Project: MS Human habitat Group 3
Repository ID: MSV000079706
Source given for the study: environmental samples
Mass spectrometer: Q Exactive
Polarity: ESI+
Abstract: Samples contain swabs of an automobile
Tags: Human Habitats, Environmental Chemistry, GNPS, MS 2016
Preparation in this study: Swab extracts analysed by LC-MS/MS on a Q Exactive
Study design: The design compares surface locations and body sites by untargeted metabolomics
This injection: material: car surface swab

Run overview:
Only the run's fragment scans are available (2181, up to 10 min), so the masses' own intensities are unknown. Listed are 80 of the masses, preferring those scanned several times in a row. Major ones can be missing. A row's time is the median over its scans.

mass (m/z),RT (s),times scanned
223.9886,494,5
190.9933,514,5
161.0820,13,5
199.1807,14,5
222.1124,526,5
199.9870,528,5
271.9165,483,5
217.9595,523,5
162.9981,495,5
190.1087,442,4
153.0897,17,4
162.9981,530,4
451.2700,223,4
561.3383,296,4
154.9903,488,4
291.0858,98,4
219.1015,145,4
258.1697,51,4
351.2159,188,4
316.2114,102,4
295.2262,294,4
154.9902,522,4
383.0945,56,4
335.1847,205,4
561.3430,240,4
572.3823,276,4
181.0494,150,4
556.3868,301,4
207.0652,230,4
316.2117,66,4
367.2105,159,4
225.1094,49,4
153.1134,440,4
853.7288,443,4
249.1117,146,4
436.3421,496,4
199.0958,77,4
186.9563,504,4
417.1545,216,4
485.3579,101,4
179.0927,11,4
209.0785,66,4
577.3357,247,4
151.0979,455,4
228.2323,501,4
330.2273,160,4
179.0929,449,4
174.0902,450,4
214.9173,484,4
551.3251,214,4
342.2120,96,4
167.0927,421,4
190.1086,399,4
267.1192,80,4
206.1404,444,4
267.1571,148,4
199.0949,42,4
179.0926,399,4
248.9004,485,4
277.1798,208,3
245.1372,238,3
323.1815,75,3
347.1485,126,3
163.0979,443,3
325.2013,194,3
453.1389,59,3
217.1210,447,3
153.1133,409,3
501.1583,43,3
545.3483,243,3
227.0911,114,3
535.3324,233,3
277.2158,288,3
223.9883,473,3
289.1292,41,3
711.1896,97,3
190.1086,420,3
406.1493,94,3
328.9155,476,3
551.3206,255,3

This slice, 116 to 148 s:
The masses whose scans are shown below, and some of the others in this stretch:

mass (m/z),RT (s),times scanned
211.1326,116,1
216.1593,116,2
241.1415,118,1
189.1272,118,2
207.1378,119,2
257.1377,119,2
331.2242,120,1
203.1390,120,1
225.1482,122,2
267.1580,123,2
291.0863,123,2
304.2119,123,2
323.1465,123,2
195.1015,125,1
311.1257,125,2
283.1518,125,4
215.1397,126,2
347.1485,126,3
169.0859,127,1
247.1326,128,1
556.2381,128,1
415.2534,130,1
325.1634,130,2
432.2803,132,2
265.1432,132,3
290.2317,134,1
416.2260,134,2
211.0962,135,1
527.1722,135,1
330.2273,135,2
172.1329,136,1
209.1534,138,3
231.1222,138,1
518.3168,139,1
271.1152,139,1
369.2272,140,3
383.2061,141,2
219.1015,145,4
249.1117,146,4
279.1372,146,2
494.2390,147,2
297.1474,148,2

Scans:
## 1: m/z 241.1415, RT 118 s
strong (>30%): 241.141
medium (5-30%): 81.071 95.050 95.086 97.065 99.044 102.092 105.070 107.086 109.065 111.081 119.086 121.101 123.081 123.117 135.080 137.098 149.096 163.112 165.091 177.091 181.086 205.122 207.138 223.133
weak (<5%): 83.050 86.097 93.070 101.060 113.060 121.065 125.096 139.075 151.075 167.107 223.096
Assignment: Formula only (level 4): ion C9H17N6O2+; adduct uncertain.
Peaks: 83.050 C5H7O+ (loss of C4H10N6O); 86.097 C5H12N+ (loss of C4H5N5O2); 99.044 C5H7O2+ (loss of C4H10N6); 101.060 C5H9O2+ (loss of C4H8N6); 102.092 C5H12NO+ (loss of C4H5N5O); 165.091 C8H11N3O+•; 181.086 C8H11N3O2+•; 241.141 C9H17N6O2+ (precursor)

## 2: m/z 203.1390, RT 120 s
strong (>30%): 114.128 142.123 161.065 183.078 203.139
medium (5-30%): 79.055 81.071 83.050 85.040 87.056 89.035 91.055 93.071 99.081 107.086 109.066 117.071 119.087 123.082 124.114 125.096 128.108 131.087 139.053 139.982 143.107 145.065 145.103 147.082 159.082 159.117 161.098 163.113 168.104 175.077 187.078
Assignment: Ion formula C9H19N2O3+; adduct and structure open. Confidence 0.99.
Peaks: 81.071 C6H9+ (loss of C3H10N2O3); 85.040 C3H5N2O+ (loss of C6H14O2); 87.056 C3H7N2O+ (loss of C6H12O2); 89.035 C2H5N2O2+ (loss of C7H14O); 99.081 C6H11O+ (loss of C3H8N2O2); 107.086 C8H11+; 114.128 C7H16N+ (loss of C2H3NO3); 142.123 C8H16NO+ (loss of CH3NO2); 143.107 C8H15O2+ (loss of CH4N2O); 203.139 C9H19N2O3+ (precursor)

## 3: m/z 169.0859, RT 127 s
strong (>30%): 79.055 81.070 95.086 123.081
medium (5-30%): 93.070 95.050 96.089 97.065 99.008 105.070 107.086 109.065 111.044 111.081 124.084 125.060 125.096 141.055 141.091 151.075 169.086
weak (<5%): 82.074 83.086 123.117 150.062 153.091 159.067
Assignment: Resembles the [M+H]+ spectrum of Terrein (CCCC1CC(=O)C(=O)C1=O, m/z 155.0703); the precursor differs by +CH2. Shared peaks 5, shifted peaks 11. Ion C9H13O3+, neutral C9H12O3. Treat the relationship as a lead only.
Peaks: 79.055 C6H7+ (loss of C3H6O3); 81.070 C6H9+ (loss of C3H4O3); 93.070 C7H9+ (loss of C2H4O3); 95.050 C6H7O+ (loss of C3H6O2); 95.086 C7H11+ (loss of C2H2O3); 97.065 C6H9O+ (loss of C3H4O2); 99.008 C4H3O3+ (loss of C5H10); 105.070 C8H9+ (loss of CH2O2 + H2O); 107.086 C8H11+ (loss of CH2O3); 109.065 C7H9O+ (loss of C2H4O2); 111.044 C6H7O2+ (loss of C3H6O); 111.081 C7H11O+ (loss of C2H2O2); 125.060 C7H9O2+ (loss of C2H4O); 141.091 C8H13O2+ (loss of CO); 151.075 C9H11O2+ (loss of H2O); 169.086 C9H13O3+ (precursor)

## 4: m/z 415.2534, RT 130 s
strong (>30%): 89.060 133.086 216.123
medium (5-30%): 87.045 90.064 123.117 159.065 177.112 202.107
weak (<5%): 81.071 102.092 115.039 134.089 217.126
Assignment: [M+H]+ of C18H38O10, probably Nonaethylene glycol, OCCOCCOCCOCCOCCOCCOCCOCCOCCO. Confidence 0.86.
Possible structures for C18H38O10 [M+H]+ (probability): Nonaethylene glycol, OCCOCCOCCOCCOCCOCCOCCOCCOCCO 0.86; something else 0.14
Peaks: 87.045 C4H7O2+; 89.060 C4H9O2+ from *CCOCCO; 123.117 C9H15+; 133.086 C6H13O3+ from *CCOCCOCCO; 159.065 C7H11O4+; 177.112 C8H17O4+ from *CCOCCOCCOCCO

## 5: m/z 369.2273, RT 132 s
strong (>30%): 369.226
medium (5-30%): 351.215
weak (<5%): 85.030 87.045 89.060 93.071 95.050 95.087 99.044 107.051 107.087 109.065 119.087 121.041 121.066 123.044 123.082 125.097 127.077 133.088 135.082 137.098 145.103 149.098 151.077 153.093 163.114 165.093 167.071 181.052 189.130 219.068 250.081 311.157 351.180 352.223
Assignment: Ion formula probably C20H33O6+. The call may need more than this one scan.

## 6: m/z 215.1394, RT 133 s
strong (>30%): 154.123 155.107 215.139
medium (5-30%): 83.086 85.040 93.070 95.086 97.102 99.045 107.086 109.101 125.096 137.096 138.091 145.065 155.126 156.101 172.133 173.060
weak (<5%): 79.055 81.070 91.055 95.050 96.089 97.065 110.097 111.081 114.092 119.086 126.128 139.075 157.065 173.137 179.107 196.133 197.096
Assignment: Likely formula C10H18N2O3 ([M+H]+, ion C10H19N2O3+). Confidence 0.91.
Possible structures for C10H18N2O3 [M+H]+ (probability): Dethiobiotin, CC1NC(=O)NC1CCCCCC(=O)O 0.37; 2-[1-[(carbamoylamino)methyl]cyclohexyl]acetic acid, NC(=O)NCC1(CC(=O)O)CCCCC1 0.04; something else 0.59
Peaks: 79.055 C6H7+ (loss of C4H12N2O3); 81.070 C6H9+ (loss of C4H10N2O3); 83.086 C6H11+ (loss of C4H8N2O3); 85.040 C3H5N2O+ (loss of C7H14O2); 93.070 C7H9+ (loss of C3H10N2O3); 95.050 C6H7O+ (loss of C4H12N2O2); 95.086 C7H11+ (loss of C3H8N2O3); 97.102 C7H13+ (loss of C3H6N2O3); 99.045 C5H7O2+ (loss of C5H12N2O); 107.086 C8H11+ (loss of C2H8N2O3); 109.101 C8H13+ (loss of C2H6N2O3); 111.081 C7H11O+ (loss of C3H8N2O2); 114.092 C6H12NO+ (loss of C4H7NO2); 119.086 C9H11+; 126.128 C8H16N+ (loss of C2H3NO3); 137.096 C9H13O+ (loss of CH6N2O2); 138.091 C8H12NO+ (loss of C2H7NO2); 139.075 C8H11O2+ (loss of C2H8N2O); 154.123 C9H16NO+ (loss of CH3NO2); 155.107 C9H15O2+ (loss of CH4N2O); 172.133 C9H18NO2+ (loss of HNCO); 215.139 C10H19N2O3+ (precursor)

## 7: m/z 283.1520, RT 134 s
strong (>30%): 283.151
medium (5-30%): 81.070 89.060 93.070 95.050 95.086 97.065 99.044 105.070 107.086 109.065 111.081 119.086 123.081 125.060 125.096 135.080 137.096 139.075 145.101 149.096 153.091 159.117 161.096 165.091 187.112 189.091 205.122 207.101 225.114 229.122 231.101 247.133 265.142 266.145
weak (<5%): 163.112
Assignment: Ion formula probably C13H24NaO5+. A better scan would help confirm this. Confidence 0.77.
Peaks: 81.070 C6H9+; 89.060 C4H9O2+ (loss of C9H15NaO3); 93.070 C7H9+; 95.050 C6H7O+; 95.086 C7H11+ (loss of C6H13NaO5); 97.065 C6H9O+ (loss of C7H15NaO4); 99.044 C5H7O2+ (loss of C8H17NaO3); 105.070 C8H9+; 107.086 C8H11+; 109.065 C7H9O+; 111.081 C7H11O+ (loss of C6H13NaO4); 119.086 C9H11+; 125.060 C7H9O2+; 137.096 C9H13O+; 139.075 C8H11O2+; 145.101 C11H13+; 149.096 C10H13O+; 153.091 C9H13O2+; 159.117 C12H15+; 161.096 C11H13O+; 163.112 C11H15O+; 165.091 C10H13O2+; 187.112 C13H15O+; 205.122 C13H17O2+; 265.142 C13H22NaO4+ (loss of H2O); 283.151 C13H24NaO5+ (precursor)

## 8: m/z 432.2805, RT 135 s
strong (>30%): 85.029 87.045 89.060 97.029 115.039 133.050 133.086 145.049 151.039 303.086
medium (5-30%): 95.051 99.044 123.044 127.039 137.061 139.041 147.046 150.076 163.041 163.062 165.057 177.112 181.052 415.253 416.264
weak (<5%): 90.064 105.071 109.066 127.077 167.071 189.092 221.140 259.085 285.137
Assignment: Elutes with scan 4, and the two masses fit one molecule, C18H38O10, as [M+H]+ there and [M+NH4]+ here. Tentatively Nonaethylene glycol, OCCOCCOCCOCCOCCOCCOCCOCCOCCO (C18H38O10, [M+NH4]+). Confidence 0.68.
Possible structures for C18H38O10 [M+NH4]+ (probability): Nonaethylene glycol, OCCOCCOCCOCCOCCOCCOCCOCCOCCO 0.68; something else 0.32
Peaks: 85.029 C4H5O2+; 87.045 C4H7O2+; 89.060 C4H9O2+; 97.029 C5H5O2+; 99.044 C5H7O2+; 115.039 C5H7O3+; 123.044 C7H7O2+; 127.039 C6H7O3+; 133.050 C5H9O4+; 133.086 C6H13O3+; 145.049 C6H9O4+; 150.076 C5H12NO4+; 151.039 C8H7O3+; 177.112 C8H17O4+; 415.253 C18H39O10+ (loss of NH3)

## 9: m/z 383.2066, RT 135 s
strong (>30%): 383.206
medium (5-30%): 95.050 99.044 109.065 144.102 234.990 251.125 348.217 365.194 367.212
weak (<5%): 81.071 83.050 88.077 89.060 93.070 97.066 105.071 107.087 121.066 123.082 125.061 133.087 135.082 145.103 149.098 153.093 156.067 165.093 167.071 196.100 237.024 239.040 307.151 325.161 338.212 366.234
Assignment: Fragments with one fitting formula: 144.102 C7H14NO2+, 109.065 C7H9O+, 99.044 C5H7O2+, 95.050 C6H7O+, 93.070 C7H9+, 89.060 C4H9O2+. Commonly read as 89.060 (polyethylene glycol unit), though other structures fit. No confident formula. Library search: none.

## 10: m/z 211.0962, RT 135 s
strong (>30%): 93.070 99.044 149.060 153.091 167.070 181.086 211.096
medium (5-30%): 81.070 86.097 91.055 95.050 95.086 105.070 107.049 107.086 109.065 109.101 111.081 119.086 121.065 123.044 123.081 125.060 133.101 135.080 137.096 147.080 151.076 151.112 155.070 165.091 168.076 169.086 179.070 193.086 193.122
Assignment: Level 4: C11H14O4 | [M+H]+.
Peaks: 81.070 C6H9+ (loss of C5H6O4); 91.055 C7H7+ (loss of C4H8O4); 93.070 C7H9+ (loss of C4H6O4); 95.050 C6H7O+ (loss of C5H8O3); 95.086 C7H11+ (loss of C4H4O4); 99.044 C5H7O2+ (loss of C6H8O2); 105.070 C8H9+ (loss of C3H6O4); 107.049 C7H7O+ (loss of C4H8O3); 107.086 C8H11+ (loss of C3H4O4); 109.065 C7H9O+ (loss of C4H6O3); 109.101 C8H13+ (loss of C3H2O4); 111.081 C7H11O+ (loss of C4H4O3); 119.086 C9H11+ (loss of C2H4O4); 121.065 C8H9O+ (loss of C3H6O3); 123.044 C7H7O2+ (loss of C4H8O2); 125.060 C7H9O2+ (loss of C4H6O2); 133.101 C10H13+ (loss of CH2O4); 137.096 C9H13O+ (loss of C2H2O3); 147.080 C10H11O+ (loss of CH2O2 + H2O); 149.060 C9H9O2+ (loss of C2H6O2); 151.076 C9H11O2+ (loss of C2H4O2); 153.091 C9H13O2+ (loss of C2H2O2); 155.070 C8H11O3+ (loss of C3H4O); 165.091 C10H13O2+ (loss of CH2O2); 167.070 C9H11O3+ (loss of C2H4O); 169.086 C9H13O3+ (loss of C2H2O); 179.070 C10H11O3+ (loss of CH4O); 181.086 C10H13O3+ (loss of CH2O); 193.086 C11H13O3+ (loss of H2O); 211.096 C11H15O4+ (precursor)

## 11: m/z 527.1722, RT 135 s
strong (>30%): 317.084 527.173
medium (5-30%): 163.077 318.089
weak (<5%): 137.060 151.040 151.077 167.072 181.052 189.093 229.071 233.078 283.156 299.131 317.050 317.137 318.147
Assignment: Likely formula C22H32O13 ([M+Na]+, ion C22H32NaO13+). Confidence 0.98.
Possible structures for C22H32O13 [M+Na]+ (probability): COc1cc(C=CCO)cc(OC)c1OC1OC(COC2OCC(O)(CO)C2O)C(O)C(O)C1O 0.18; something else 0.82
Peaks: 137.060 C8H9O2+; 229.071 C10H13O6+; 233.078 C11H14NaO4+; 317.050 C12H13O10+; 317.084 C11H18NaO9+; 317.137 C16H22NaO5+; 527.173 C22H32NaO13+ (precursor)

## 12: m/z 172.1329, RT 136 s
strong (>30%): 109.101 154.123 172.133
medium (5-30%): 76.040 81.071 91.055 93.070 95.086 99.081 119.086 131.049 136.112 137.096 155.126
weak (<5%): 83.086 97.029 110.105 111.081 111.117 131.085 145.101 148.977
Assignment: Ion formula C9H18NO2+; adduct and structure open. Confidence 1.00.
Peaks: 76.040 C2H6NO2+ (loss of C7H12); 81.071 C6H9+ (loss of C3H9NO2); 91.055 C7H7+; 93.070 C7H9+; 95.086 C7H11+ (loss of C2H7NO2); 99.081 C6H11O+ (loss of C3H7NO); 109.101 C8H13+ (loss of CH5NO2); 111.081 C7H11O+ (loss of C2H7NO); 111.117 C8H15+ (loss of CH3NO2); 119.086 C9H11+ (loss of 2 H2O + NH3); 136.112 C9H14N+ (loss of 2 H2O); 137.096 C9H13O+ (loss of H2O + NH3); 154.123 C9H16NO+ (loss of H2O); 172.133 C9H18NO2+ (precursor)

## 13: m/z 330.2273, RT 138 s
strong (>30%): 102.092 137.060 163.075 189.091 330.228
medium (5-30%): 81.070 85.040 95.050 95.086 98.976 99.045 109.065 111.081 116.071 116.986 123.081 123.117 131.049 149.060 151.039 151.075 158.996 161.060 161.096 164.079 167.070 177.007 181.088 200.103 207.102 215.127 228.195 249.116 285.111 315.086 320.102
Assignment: Likely formula C17H31NO5 ([M+H]+, ion C17H32NO5+). A better scan would help confirm this. Confidence 0.84.
Possible structures for C17H31NO5 [M+H]+ (probability): CCOC(=O)CCC(=O)OC1CC(C)(C)N(CCO)C(C)(C)C1 (in silico) 0.16; CCOC(=O)CCC(=O)OC(C)N1C(C)(C)CC(O)CC1(C)C 0.03; something else 0.81
Peaks: 81.070 C6H9+; 95.050 C6H7O+; 95.086 C7H11+; 99.045 C5H7O2+; 102.092 C5H12NO+; 109.065 C7H9O+; 111.081 C7H11O+; 116.071 C5H10NO2+; 123.117 C9H15+; 131.049 C9H7O+; 137.060 C8H9O2+; 149.060 C9H9O2+; 151.039 C8H7O3+; 151.075 C9H11O2+; 161.060 C10H9O2+; 161.096 C11H13O+; 163.075 C10H11O2+; 167.070 C9H11O3+; 215.127 C11H19O4+ (loss of C6H13NO); 228.195 C13H26NO2+ (loss of C4H6O3); 330.228 C17H32NO5+ (precursor)

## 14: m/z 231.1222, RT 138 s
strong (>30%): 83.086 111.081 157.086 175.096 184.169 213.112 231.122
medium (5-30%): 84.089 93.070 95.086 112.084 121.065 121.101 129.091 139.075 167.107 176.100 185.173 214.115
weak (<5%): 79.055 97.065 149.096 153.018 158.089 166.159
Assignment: Ion formula probably C11H19O5+. Confidence 0.88.
Peaks: 83.086 C6H11+ (loss of C5H8O5); 93.070 C7H9+ (loss of C4H10O5); 95.086 C7H11+ (loss of C4H8O5); 111.081 C7H11O+ (loss of C4H8O4); 121.065 C8H9O+; 121.101 C9H13+ (loss of C2H6O5); 129.091 C7H13O2+ (loss of C4H6O3); 139.075 C8H11O2+ (loss of C3H8O3); 149.096 C10H13O+; 157.086 C8H13O3+ (loss of C3H6O2); 167.107 C10H15O2+ (loss of CH2O2 + H2O); 175.096 C8H15O4+ (loss of C3H4O); 213.112 C11H17O4+ (loss of H2O); 231.122 C11H19O5+ (precursor)

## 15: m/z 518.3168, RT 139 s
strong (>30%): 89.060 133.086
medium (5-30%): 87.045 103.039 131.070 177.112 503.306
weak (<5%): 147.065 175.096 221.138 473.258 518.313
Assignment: Likely formula C22H44O12 ([M+NH4]+, ion C22H48NO12+). Confidence 0.91. Class: Carboxylic acids and derivatives.
Possible structures for C22H44O12 [M+NH4]+ (probability): CCOC(=O)COCCOCCOCCOCCOCCOCCOCCOCCOCCO (in silico) 0.20; COC(=O)CCOCCOCCOCCOCCOCCOCCOCCOCCOCCO 0.03; something else 0.77
Peaks: 87.045 C4H7O2+; 89.060 C4H9O2+; 103.039 C4H7O3+; 131.070 C6H11O3+; 133.086 C6H13O3+; 175.096 C8H15O4+; 177.112 C8H17O4+; 518.313 C22H48NO12+ (precursor)

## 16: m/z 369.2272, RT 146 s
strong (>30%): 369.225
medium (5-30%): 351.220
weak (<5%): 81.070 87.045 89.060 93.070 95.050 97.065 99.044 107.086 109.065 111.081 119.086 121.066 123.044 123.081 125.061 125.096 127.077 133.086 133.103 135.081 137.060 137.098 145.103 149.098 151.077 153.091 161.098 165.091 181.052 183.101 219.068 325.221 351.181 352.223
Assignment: Fragments with one fitting formula: 137.060 C8H9O2+, 133.086 C6H13O3+, 123.044 C7H7O2+, 119.086 C9H11+, 111.081 C7H11O+, 109.065 C7H9O+, 107.086 C8H11+, 99.044 C5H7O2+, 97.065 C6H9O+, 95.050 C6H7O+, 93.070 C7H9+, 89.060 C4H9O2+, 81.070 C6H9+. Commonly read as 133.086 (polyethylene glycol unit), 89.060 (polyethylene glycol unit), though other structures fit. No confident formula. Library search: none.

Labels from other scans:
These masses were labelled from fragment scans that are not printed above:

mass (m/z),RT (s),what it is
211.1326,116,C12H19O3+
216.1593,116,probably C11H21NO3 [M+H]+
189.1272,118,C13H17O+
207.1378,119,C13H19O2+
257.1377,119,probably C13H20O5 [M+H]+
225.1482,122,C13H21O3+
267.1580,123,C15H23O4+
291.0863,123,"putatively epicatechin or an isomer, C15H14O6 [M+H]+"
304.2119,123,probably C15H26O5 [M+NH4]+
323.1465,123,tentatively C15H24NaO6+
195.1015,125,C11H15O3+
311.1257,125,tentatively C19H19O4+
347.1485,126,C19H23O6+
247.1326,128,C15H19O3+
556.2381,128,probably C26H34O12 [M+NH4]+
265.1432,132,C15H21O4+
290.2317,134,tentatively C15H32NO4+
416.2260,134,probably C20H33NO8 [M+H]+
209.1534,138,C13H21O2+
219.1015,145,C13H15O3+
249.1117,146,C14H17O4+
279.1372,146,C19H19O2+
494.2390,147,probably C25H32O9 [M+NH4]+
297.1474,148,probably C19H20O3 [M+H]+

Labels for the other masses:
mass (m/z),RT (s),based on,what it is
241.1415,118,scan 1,C9H17N6O2+
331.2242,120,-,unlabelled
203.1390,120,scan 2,C9H19N2O3+
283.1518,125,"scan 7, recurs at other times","tentatively C13H24NaO5+ (perhaps background, or a peak's tail)"
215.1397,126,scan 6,probably C10H18N2O3 [M+H]+
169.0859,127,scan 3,probably C9H12O3 [M+H]+
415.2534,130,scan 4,"likely Nonaethylene glycol, C18H38O10 [M+H]+, usually a lab contaminant"
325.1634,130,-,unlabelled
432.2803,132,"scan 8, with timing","probably [M+NH4]+ of the molecule that gives 415.2534 (likely Nonaethylene glycol), usually a lab contaminant"
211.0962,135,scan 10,probably C11H14O4 [M+H]+
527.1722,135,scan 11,probably C22H32O13 [M+Na]+
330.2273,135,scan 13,probably C17H31NO5 [M+H]+
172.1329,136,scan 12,C9H18NO2+
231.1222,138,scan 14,tentatively C11H19O5+
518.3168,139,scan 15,probably C22H44O12 [M+NH4]+
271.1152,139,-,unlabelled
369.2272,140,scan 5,tentatively C20H33O6+
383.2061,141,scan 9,unlabelled

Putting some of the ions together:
- At 130 s, 2 masses probably come from one molecule, likely Nonaethylene glycol (C18H38O10), usually a lab contaminant: 415.2534 [M+H]+ and 432.2803 [M+NH4]+.